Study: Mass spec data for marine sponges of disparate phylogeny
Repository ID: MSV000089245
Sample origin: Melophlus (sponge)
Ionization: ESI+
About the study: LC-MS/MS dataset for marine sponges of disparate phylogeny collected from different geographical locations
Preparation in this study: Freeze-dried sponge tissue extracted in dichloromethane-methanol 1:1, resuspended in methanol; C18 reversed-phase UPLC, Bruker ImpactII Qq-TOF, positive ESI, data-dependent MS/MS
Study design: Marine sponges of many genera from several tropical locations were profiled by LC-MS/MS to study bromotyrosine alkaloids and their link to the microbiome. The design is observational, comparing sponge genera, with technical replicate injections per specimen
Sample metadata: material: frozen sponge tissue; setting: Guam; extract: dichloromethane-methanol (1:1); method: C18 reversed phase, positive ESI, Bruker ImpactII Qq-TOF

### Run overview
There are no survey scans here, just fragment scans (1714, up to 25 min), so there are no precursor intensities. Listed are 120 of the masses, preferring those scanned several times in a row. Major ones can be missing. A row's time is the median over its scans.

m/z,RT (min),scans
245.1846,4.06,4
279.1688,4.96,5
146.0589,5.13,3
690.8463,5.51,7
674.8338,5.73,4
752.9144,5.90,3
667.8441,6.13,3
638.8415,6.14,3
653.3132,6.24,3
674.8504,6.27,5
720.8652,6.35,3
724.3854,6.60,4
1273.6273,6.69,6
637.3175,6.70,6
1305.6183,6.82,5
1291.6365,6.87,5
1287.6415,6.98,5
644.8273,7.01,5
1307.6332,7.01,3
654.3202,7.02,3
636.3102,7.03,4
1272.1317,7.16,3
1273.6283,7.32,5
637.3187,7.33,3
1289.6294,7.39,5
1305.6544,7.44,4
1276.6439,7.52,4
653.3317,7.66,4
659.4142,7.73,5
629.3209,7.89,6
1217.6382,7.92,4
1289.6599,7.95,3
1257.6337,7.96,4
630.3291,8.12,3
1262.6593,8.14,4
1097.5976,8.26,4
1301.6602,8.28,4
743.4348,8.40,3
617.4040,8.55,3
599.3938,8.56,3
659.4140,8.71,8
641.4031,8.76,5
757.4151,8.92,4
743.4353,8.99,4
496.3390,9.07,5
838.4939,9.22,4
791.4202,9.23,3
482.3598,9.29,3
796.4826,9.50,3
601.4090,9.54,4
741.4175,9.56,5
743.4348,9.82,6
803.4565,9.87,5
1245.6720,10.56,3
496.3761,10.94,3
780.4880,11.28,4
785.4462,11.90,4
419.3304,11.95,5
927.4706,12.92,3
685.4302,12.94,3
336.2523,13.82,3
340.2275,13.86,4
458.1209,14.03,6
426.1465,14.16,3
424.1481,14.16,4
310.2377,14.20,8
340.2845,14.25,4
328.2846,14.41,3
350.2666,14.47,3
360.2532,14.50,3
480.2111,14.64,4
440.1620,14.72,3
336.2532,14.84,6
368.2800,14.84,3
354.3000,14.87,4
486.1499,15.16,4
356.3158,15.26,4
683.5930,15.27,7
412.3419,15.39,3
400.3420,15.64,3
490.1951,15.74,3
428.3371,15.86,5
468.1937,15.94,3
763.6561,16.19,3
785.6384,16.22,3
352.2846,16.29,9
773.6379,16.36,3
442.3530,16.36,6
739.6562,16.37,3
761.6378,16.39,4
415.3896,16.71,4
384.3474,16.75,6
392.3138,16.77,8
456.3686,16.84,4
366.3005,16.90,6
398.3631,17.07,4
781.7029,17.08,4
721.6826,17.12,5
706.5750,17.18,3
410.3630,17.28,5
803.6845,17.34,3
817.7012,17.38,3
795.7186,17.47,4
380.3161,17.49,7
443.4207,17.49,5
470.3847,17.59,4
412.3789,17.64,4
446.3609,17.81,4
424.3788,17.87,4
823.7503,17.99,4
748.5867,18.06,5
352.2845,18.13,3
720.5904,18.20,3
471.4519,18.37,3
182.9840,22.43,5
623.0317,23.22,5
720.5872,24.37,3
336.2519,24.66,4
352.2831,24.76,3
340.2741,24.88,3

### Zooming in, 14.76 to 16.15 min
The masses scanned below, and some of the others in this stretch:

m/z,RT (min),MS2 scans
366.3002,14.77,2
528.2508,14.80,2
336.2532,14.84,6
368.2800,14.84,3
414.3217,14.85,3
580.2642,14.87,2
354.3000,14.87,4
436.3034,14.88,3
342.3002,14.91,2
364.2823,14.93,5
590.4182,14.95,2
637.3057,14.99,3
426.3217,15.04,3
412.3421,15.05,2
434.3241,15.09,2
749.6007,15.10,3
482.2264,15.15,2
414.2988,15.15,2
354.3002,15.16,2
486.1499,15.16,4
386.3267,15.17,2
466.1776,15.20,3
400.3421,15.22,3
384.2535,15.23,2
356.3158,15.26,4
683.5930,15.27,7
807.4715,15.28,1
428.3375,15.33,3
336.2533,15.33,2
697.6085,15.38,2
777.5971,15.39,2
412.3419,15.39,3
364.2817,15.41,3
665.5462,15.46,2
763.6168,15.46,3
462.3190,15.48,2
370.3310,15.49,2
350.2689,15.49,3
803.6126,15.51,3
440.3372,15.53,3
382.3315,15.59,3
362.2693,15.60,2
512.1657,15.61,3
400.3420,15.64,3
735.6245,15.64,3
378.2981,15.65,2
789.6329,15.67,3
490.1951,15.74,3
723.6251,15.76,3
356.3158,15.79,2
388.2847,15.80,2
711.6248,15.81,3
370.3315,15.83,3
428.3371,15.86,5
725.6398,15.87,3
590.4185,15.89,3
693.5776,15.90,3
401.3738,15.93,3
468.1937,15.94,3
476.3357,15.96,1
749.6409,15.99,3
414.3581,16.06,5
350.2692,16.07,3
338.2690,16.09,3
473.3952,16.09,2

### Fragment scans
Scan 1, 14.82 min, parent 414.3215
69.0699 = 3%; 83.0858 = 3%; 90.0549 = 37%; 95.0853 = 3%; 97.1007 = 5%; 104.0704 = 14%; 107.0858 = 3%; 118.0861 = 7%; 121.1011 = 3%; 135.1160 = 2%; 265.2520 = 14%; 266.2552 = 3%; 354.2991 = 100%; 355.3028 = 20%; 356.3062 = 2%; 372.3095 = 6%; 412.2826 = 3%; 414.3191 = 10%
Likely formula C23H43NO5 ([M+H]+, ion C23H44NO5+). Estimated probability 0.92. Class: Carboxylic acids and derivatives.
Structure candidates for C23H43NO5 [M+H]+, most likely first:
  CCCCCCCCCCCCCCCC(CC(=O)NC(C)C(=O)O)OC(C)=O (in silico), p=0.12
  something else, p=0.88

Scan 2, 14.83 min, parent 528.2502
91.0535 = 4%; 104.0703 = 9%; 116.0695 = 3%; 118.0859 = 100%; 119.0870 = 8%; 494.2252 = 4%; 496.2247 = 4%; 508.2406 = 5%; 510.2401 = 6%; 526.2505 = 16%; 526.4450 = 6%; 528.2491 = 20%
Best formula C29H30FN7O2 as [M+H]+; not identified further.

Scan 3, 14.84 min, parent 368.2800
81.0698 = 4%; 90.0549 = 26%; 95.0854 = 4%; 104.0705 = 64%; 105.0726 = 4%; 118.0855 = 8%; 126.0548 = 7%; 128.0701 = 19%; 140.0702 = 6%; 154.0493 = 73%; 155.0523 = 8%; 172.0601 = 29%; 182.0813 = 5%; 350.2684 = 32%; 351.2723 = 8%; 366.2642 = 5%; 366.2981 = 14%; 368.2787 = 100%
Composition C21H38NO4+; not identified further. Estimated probability 1.00.

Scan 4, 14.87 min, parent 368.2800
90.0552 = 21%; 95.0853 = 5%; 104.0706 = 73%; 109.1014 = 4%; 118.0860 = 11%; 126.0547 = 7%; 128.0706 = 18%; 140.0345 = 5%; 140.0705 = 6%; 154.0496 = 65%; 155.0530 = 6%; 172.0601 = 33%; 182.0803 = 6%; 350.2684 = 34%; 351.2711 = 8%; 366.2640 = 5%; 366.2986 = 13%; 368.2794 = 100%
Composition C21H38NO4+; not identified further. Estimated probability 1.00.

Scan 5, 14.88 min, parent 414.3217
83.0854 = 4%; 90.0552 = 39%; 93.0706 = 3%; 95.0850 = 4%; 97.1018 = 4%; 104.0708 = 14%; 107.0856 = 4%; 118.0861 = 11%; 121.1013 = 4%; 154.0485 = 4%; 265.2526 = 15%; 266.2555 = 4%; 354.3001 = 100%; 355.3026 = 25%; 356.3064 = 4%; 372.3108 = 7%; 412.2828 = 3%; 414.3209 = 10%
Likely formula C23H43NO5 ([M+H]+, ion C23H44NO5+). Estimated probability 0.92. Class: Carboxylic acids and derivatives.
Structure candidates for C23H43NO5 [M+H]+, most likely first:
  CCCCCCCCCCCCCCCC(CC(=O)NC(C)C(=O)O)OC(C)=O (in silico), p=0.12
  something else, p=0.88

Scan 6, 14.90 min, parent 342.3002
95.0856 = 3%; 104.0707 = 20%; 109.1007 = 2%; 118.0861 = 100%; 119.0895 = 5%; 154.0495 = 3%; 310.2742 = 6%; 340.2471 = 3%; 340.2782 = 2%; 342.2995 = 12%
Likely formula C20H39NO3 ([M+H]+, ion C20H40NO3+). Estimated probability 0.99. Class: Carboxylic acids and derivatives.

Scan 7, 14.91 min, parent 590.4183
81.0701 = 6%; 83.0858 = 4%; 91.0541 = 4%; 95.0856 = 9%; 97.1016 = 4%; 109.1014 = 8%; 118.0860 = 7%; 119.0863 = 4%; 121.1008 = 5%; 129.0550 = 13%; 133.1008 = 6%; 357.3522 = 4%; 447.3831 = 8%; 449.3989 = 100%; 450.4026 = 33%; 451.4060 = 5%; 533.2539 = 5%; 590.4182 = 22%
Likely formula C31H60NO7P ([M+H]+, ion C31H61NO7P+). Estimated probability 0.95. Class: Glycerophospholipids.

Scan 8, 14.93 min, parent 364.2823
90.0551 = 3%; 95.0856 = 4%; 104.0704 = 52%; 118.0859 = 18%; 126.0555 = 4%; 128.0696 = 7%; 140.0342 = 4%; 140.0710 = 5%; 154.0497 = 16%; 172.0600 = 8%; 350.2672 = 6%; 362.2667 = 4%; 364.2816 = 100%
Likely formula C20H39NO3 ([M+Na]+, ion C20H39NNaO3+). Estimated probability 0.92. Class: Carboxylic acids and derivatives. This ion alone may not settle the call.

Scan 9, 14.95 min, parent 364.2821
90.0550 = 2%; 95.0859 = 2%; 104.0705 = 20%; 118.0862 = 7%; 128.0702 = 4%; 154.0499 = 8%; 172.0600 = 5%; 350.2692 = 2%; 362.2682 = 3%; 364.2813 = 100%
Likely formula C20H39NO3 ([M+Na]+, ion C20H39NNaO3+). Estimated probability 0.92. Class: Carboxylic acids and derivatives. This ion alone may not settle the call.

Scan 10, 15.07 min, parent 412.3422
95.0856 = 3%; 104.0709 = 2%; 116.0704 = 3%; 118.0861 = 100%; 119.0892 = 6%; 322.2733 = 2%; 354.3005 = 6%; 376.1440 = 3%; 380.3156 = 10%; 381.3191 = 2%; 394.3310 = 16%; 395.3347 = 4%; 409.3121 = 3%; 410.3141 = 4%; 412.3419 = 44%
Composition C24H46NO4+; not identified further. Estimated probability 0.99. Class: Carboxylic acids and derivatives.

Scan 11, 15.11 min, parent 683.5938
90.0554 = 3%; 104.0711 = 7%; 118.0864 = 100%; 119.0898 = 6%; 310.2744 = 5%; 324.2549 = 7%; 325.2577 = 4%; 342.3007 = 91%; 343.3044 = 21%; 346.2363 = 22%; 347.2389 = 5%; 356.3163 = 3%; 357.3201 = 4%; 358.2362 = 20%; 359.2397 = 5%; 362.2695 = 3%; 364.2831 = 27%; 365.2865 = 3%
Composition C40H79N2O6+; not identified further. Estimated probability 0.98. Class: Carboxylic acids and derivatives.

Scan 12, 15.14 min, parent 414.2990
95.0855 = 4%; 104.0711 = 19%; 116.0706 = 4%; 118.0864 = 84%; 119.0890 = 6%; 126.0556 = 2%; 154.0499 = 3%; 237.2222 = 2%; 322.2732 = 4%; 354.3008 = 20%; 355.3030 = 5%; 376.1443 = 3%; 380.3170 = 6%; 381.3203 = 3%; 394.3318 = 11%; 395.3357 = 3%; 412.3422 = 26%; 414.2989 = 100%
Ion formula probably C26H40NO3+. Estimated probability 0.51.

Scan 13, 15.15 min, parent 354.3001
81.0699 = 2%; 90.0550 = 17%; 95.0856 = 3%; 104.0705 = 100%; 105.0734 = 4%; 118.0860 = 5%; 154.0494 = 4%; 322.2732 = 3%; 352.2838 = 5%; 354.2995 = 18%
Composition C21H40NO3+; not identified further. Estimated probability 0.99. Class: Carboxylic acids and derivatives.

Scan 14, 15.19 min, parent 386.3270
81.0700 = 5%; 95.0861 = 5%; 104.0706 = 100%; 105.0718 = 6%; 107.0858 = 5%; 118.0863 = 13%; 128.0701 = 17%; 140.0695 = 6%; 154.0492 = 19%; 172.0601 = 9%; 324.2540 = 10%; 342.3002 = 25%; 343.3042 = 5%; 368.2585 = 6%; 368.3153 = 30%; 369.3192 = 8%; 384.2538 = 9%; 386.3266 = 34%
Ion formula probably C22H44NO4+. Estimated probability 0.51.

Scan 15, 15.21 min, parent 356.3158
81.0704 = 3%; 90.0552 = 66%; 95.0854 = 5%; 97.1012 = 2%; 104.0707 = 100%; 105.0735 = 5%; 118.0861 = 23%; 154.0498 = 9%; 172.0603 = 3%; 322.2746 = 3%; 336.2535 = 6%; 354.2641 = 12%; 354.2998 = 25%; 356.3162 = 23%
Likely formula C21H41NO3 ([M+H]+, ion C21H42NO3+). Estimated probability 0.99. Class: Carboxylic acids and derivatives.
Structure candidates for C21H41NO3 [M+H]+, most likely first:
  N-Stearoyl alanine, CCCCCCCCCCCCCCCCCC(=O)NC(C)C(=O)O, p=0.06
  2-[methyl(octadecanoyl)amino]acetic acid, CCCCCCCCCCCCCCCCCC(=O)N(C)CC(=O)O, p=0.04
  something else, p=0.90

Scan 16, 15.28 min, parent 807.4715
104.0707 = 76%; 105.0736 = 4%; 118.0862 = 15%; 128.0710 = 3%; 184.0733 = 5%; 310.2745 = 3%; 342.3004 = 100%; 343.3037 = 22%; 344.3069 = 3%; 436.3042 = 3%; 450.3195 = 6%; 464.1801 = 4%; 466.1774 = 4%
Low-mass fragments fit 118.0862 C5H12NO2+, 104.0707 C4H10NO2+. No confident formula. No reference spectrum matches.

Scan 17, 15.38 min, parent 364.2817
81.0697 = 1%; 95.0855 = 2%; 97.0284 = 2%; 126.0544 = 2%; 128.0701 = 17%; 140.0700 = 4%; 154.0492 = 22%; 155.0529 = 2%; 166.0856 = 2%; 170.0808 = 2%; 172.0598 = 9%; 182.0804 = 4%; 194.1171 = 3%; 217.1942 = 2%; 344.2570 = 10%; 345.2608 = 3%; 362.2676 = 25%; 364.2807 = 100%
Ion formula probably C20H39NNaO3+. This ion alone may not settle the call.

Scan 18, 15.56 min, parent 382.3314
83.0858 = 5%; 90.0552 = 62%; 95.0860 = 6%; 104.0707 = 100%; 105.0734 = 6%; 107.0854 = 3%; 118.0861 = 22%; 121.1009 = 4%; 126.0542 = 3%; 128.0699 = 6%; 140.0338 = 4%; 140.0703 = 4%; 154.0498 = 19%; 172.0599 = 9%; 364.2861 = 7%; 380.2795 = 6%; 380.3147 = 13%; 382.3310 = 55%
A weak lead: FA 20:1 amide of alanine, C23H43NO3, [M+H]+. Estimated probability 0.92.

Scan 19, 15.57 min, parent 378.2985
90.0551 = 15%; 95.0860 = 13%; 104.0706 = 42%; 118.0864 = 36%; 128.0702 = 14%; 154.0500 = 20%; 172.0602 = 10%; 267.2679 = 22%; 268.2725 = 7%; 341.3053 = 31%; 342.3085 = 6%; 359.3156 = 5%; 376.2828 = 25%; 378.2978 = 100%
Ion formula probably C21H41NNaO3+. This ion alone may not settle the call. Estimated probability 0.63.

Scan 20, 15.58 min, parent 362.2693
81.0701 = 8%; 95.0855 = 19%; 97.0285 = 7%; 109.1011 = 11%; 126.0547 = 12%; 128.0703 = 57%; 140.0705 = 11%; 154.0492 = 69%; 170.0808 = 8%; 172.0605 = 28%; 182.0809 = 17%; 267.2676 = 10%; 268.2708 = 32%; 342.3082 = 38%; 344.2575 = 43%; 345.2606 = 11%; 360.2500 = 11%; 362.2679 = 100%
Neutral losses: H2O to 344.2575. Likely formula C22H35NO3 ([M+H]+, ion C22H36NO3+). Estimated probability 0.79.

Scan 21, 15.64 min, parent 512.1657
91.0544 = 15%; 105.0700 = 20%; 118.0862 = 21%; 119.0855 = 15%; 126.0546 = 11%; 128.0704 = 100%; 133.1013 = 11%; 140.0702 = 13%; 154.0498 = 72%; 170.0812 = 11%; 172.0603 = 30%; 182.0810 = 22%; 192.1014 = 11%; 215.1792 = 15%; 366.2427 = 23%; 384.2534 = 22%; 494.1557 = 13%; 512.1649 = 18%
Neutral losses: H2O to 494.1557. Low-mass fragments fit 133.1013 C10H13+, 119.0855 C9H11+, 118.0862 C5H12NO2+, 105.0700 C8H9+, 91.0544 C7H7+. Often a marker: 91.0544 (benzyl or tropylium); isomers are possible. Candidate ion formulas, none certain: C30H26NO7+, score 0.28; C25H26N3O9+, score 0.25. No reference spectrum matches.

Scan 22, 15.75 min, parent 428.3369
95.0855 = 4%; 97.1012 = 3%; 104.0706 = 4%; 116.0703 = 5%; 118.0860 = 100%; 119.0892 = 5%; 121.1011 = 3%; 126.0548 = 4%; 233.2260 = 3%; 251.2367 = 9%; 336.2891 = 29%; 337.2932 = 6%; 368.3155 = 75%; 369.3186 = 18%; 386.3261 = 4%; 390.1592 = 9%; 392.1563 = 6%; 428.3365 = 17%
Neutral losses: C2H4O2 to 368.3155. Likely formula C24H45NO5 ([M+H]+, ion C24H46NO5+). Estimated probability 0.81. Class: Carboxylic acids and derivatives.

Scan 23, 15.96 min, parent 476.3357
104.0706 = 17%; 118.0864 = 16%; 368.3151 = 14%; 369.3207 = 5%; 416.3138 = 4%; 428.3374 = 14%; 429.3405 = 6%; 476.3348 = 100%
Neutral losses: C2H4O2 to 416.3138. Ion formula probably C28H46NO5+. Estimated probability 0.51.
Structure candidates, most likely first:
  CCOC(=O)CNC(=O)CCC(C)C1CCC2C3C(O)CC4CC(O)CCC4(C)C3CC(O)C12C as [M+H-H2O]+, p=0.12
  COC(=O)C(C)NC(=O)CCC(C)C1CCC2C3C(O)CC4CC(=O)CCC4(C)C3CCC12C as [M+H]+, p=0.03
  something else, p=0.85

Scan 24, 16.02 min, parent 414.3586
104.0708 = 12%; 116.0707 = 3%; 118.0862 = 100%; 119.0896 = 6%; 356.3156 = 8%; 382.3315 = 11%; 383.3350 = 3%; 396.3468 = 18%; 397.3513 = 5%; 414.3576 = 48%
Composition C24H48NO4+; not identified further. Estimated probability 1.00. Class: Carboxylic acids and derivatives.

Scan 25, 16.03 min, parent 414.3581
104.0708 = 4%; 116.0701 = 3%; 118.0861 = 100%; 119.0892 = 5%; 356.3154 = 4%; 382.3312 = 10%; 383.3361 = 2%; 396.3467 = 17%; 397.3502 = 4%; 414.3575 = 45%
Composition C24H48NO4+; not identified further. Estimated probability 1.00. Class: Carboxylic acids and derivatives.

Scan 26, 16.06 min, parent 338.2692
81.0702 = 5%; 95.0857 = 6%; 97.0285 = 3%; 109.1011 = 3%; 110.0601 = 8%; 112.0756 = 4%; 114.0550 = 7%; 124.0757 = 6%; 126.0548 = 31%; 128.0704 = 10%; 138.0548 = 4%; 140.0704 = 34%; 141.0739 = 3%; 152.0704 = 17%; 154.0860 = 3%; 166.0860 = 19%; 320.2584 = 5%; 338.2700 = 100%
Level 3: C20H35NO3 | [M+H]+ | C(CC)CCCCCCCCCCC(=O)c1c(O)c(C)n(C)c1O or isomer Chain isomers are possible.

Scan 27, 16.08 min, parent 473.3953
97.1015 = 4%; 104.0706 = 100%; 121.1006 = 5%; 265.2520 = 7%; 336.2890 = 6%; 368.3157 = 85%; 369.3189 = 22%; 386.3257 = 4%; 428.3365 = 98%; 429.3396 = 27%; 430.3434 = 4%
Neutral losses: C2H7N to 428.3365. Low-mass fragments fit 121.1006 C9H13+, 104.0706 C4H10NO2+. Candidate ion formulas, none certain: C26H53N2O5+, score 0.19. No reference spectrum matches.

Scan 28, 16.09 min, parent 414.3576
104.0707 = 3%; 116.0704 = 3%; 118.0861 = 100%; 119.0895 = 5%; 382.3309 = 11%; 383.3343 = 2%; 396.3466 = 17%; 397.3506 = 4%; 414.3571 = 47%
Composition C24H48NO4+; not identified further. Estimated probability 1.00. Class: Carboxylic acids and derivatives.

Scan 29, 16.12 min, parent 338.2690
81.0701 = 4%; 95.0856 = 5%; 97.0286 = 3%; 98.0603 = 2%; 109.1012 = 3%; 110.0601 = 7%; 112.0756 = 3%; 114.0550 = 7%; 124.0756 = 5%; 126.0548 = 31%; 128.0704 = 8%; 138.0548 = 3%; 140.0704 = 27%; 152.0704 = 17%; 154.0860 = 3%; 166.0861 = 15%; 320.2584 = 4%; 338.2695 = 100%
Level 2: C20H35NO3 | [M+H]+ | CCCCCCCCCCCCCC(=O)c1c(O)c(C)n(C)c1O Branching and double-bond position are not determined by this spectrum.

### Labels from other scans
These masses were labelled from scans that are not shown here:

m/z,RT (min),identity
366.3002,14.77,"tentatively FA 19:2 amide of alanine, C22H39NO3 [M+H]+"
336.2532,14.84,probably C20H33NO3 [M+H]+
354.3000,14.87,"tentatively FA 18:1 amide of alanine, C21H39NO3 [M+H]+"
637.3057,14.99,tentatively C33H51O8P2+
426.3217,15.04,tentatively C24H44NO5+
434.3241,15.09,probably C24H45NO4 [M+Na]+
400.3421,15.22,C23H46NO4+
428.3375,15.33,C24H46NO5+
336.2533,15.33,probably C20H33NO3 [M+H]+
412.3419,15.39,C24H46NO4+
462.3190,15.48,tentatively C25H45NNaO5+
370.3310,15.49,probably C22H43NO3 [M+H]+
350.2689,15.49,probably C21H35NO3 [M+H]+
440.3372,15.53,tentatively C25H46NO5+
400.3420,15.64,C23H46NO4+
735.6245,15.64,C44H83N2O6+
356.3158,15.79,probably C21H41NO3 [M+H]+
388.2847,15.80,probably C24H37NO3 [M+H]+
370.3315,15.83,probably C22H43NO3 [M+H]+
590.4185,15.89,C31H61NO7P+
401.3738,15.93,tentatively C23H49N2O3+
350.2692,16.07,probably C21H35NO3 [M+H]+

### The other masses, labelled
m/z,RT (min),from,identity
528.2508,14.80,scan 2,probably C29H30FN7O2 [M+H]+
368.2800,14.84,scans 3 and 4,C21H38NO4+
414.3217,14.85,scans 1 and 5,probably C23H43NO5 [M+H]+
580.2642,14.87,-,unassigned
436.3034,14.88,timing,probably [M+Na]+ of the molecule that gives 414.3217 (C23H43NO5)
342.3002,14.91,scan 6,probably C20H39NO3 [M+H]+
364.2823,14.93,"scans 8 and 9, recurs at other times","probably C20H39NO3 [M+Na]+ (perhaps background, or a peak's tail)"
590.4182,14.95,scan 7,probably C31H60NO7P [M+H]+
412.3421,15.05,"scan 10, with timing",probably [M+H]+ of the molecule that gives 434.3241 (C24H45NO4)
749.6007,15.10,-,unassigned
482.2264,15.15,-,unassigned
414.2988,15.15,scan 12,tentatively C26H40NO3+
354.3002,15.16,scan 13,C21H40NO3+
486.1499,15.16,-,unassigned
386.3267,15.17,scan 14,tentatively C22H44NO4+
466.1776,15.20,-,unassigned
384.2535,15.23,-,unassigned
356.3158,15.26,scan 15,probably C21H41NO3 [M+H]+
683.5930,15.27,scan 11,C40H79N2O6+
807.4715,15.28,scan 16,unassigned
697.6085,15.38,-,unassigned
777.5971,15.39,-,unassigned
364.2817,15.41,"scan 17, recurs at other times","tentatively C20H39NNaO3+ (perhaps background, or a peak's tail)"
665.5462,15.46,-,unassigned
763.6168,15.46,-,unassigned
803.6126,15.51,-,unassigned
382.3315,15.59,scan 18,"tentatively FA 20:1 amide of alanine, C23H43NO3 [M+H]+"
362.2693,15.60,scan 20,probably C22H35NO3 [M+H]+
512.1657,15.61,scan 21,unassigned
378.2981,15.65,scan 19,tentatively C21H41NNaO3+
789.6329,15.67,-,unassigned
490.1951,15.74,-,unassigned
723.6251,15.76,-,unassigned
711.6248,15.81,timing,probably [2M+H]+ of the molecule that gives 356.3158 (C21H41NO3)
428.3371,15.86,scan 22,probably C24H45NO5 [M+H]+
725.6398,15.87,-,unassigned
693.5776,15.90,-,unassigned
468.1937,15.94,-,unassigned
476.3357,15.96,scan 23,tentatively C28H46NO5+
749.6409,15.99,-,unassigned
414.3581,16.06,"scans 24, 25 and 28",C24H48NO4+
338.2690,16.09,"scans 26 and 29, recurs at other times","putatively CCCCCCCCCCCCCC(=O)c1c(O)c(C)n(C)c1O or an isomer, C20H35NO3 [M+H]+ (perhaps background, or a peak's tail)"
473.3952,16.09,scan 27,unassigned

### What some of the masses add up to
- At 14.85 min, 2 masses probably come from one molecule, C23H43NO5: 414.3217 [M+H]+ and 436.3034 [M+Na]+.
- At 15.09 min, 2 masses probably come from one molecule, C24H45NO4: 434.3241 [M+Na]+ and 412.3421 [M+H]+.
- At 15.79 min, 2 masses probably come from one molecule, C21H41NO3: 356.3158 [M+H]+ and 711.6248 [2M+H]+.